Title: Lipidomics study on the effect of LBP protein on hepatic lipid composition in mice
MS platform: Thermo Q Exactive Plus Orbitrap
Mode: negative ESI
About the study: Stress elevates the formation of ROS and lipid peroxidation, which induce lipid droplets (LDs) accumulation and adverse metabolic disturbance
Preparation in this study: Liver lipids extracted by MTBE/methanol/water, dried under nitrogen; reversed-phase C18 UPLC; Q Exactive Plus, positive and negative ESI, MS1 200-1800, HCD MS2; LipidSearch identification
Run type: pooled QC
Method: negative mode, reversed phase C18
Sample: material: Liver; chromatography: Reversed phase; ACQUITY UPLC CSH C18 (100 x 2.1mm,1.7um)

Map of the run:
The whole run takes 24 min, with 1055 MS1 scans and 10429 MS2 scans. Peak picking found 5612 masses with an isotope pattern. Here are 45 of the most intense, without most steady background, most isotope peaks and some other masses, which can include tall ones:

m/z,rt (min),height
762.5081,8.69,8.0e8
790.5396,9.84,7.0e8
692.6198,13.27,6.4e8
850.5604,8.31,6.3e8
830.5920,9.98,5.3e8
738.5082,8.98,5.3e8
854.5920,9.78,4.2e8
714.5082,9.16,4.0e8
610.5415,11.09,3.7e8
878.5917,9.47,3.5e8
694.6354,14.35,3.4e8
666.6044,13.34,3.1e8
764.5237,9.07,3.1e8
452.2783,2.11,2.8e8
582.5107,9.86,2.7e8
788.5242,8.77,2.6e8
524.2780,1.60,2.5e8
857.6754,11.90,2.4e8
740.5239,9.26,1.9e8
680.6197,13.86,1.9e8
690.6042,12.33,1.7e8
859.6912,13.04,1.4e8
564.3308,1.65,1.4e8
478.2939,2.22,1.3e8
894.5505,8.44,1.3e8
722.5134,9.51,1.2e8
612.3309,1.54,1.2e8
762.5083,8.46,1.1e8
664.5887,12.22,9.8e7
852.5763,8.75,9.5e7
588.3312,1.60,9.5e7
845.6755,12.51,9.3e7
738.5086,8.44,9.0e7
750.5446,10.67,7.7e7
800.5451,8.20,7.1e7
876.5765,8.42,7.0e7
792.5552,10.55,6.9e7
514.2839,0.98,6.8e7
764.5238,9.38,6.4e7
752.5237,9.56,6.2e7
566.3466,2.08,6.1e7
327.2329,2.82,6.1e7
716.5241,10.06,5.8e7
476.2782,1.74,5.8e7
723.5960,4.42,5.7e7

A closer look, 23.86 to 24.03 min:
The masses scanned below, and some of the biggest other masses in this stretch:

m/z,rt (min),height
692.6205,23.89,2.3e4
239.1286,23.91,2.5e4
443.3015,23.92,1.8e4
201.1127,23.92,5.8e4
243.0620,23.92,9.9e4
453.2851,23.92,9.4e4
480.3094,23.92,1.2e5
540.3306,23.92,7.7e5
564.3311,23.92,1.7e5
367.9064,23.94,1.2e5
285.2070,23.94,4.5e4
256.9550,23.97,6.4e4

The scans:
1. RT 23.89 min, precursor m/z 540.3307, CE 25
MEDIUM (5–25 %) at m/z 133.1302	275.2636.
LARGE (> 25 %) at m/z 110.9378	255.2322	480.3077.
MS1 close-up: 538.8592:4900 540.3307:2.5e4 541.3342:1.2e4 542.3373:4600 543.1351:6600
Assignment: LPC 16:0, C24H50NO7P, [M+HCOO]-; lysophosphatidylcholine by its class-specific fragments.
Peak assignments: 255.2322 C16H31O2- | 480.3077 C23H47NO7P- (C2H4O2 lost)

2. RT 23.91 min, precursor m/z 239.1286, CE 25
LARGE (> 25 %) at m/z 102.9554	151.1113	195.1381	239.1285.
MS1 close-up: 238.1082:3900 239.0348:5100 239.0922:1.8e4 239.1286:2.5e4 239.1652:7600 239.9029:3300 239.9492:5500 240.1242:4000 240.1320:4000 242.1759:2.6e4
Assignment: Best ion formula, uncertain: C13H19O4-. A better scan would help confirm this. Confidence 0.86. The spectrum may be mixed.
Peak assignments: 195.1381 C12H19O2- (CO2 lost) | 239.1285 precursor

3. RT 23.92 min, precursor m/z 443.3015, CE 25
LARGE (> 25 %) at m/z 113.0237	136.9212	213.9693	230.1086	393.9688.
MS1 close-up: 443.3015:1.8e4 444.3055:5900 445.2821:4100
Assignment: Best ion formula, uncertain: C24H43O7-.

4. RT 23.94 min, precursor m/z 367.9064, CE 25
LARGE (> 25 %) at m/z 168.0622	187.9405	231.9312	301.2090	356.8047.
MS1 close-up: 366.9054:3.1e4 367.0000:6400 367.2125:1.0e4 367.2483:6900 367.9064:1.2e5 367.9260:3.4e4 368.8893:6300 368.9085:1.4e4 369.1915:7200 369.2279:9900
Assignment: Likely inorganic or metal-containing ion. Confidence 0.65.

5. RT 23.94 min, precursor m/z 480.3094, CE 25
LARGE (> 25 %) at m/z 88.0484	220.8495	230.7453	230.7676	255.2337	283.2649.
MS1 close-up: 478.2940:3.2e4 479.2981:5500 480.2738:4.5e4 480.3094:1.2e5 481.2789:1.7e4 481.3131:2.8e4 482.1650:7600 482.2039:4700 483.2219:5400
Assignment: Appears at about the same time as scan 1, whose fragments include this mass, so it may be a piece broken off in the ion source. Going by this scan only: A weak lead: LPE 18:0, C23H48NO7P, [M-H]-. Some main peaks are unassigned, so the spectrum may be mixed.

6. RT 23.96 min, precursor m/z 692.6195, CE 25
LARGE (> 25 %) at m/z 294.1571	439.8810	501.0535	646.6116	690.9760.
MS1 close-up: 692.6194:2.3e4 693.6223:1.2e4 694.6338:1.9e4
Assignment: Best ion formula, uncertain: C43H82NO5-. Some main peaks are unassigned, so the spectrum may be mixed.

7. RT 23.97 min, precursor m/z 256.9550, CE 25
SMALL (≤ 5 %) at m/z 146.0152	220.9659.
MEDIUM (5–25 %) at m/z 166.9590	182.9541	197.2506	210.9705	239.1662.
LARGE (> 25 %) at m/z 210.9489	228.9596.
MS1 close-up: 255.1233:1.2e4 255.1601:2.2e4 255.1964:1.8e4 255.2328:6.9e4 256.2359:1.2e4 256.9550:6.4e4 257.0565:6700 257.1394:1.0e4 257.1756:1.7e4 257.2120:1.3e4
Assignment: Likely inorganic or metal-containing ion. Confidence 0.80.

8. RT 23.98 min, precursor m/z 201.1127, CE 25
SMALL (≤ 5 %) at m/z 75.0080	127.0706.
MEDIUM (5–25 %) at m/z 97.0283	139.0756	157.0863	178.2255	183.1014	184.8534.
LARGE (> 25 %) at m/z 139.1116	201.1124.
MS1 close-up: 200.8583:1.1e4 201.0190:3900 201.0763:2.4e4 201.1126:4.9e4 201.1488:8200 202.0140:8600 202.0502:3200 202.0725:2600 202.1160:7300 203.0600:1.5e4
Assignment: Best ion formula, uncertain: C10H17O4-.

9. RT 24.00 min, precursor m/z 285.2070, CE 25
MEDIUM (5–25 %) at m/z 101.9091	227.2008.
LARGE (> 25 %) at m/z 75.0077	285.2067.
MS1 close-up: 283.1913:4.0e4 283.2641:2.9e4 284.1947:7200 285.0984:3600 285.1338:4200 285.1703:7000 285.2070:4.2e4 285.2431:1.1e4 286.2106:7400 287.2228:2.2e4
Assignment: Ion C16H29O4-, likely [M-H]- of C16H30O4; structure open.

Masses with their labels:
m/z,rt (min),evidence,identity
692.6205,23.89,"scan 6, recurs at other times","tentatively C43H82NO5- (the spectrum may be mixed) (perhaps background, or a peak's tail)"
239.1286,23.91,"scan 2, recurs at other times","tentatively C13H19O4- (the spectrum may be mixed) (perhaps background, or a peak's tail)"
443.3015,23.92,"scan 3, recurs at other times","tentatively C24H43O7- (perhaps background, or a peak's tail)"
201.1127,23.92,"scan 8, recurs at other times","tentatively C10H17O4- (perhaps background, or a peak's tail)"
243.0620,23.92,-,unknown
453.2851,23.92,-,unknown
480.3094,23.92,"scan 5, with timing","tentatively LPE 18:0, C23H48NO7P [M-H]- (the spectrum may be mixed), though it may just be an in-source fragment of the molecule that gives 540.3306 (LPC 16:0)"
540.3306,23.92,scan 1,"LPC 16:0, C24H50NO7P [M+HCOO]-"
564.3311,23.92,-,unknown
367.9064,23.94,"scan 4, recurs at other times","probably an inorganic or metal-containing ion (perhaps background, or a peak's tail)"
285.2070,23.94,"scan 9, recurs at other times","probably C16H30O4 [M-H]- (perhaps background, or a peak's tail)"
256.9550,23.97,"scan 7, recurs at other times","probably an inorganic or metal-containing ion (perhaps background, or a peak's tail)"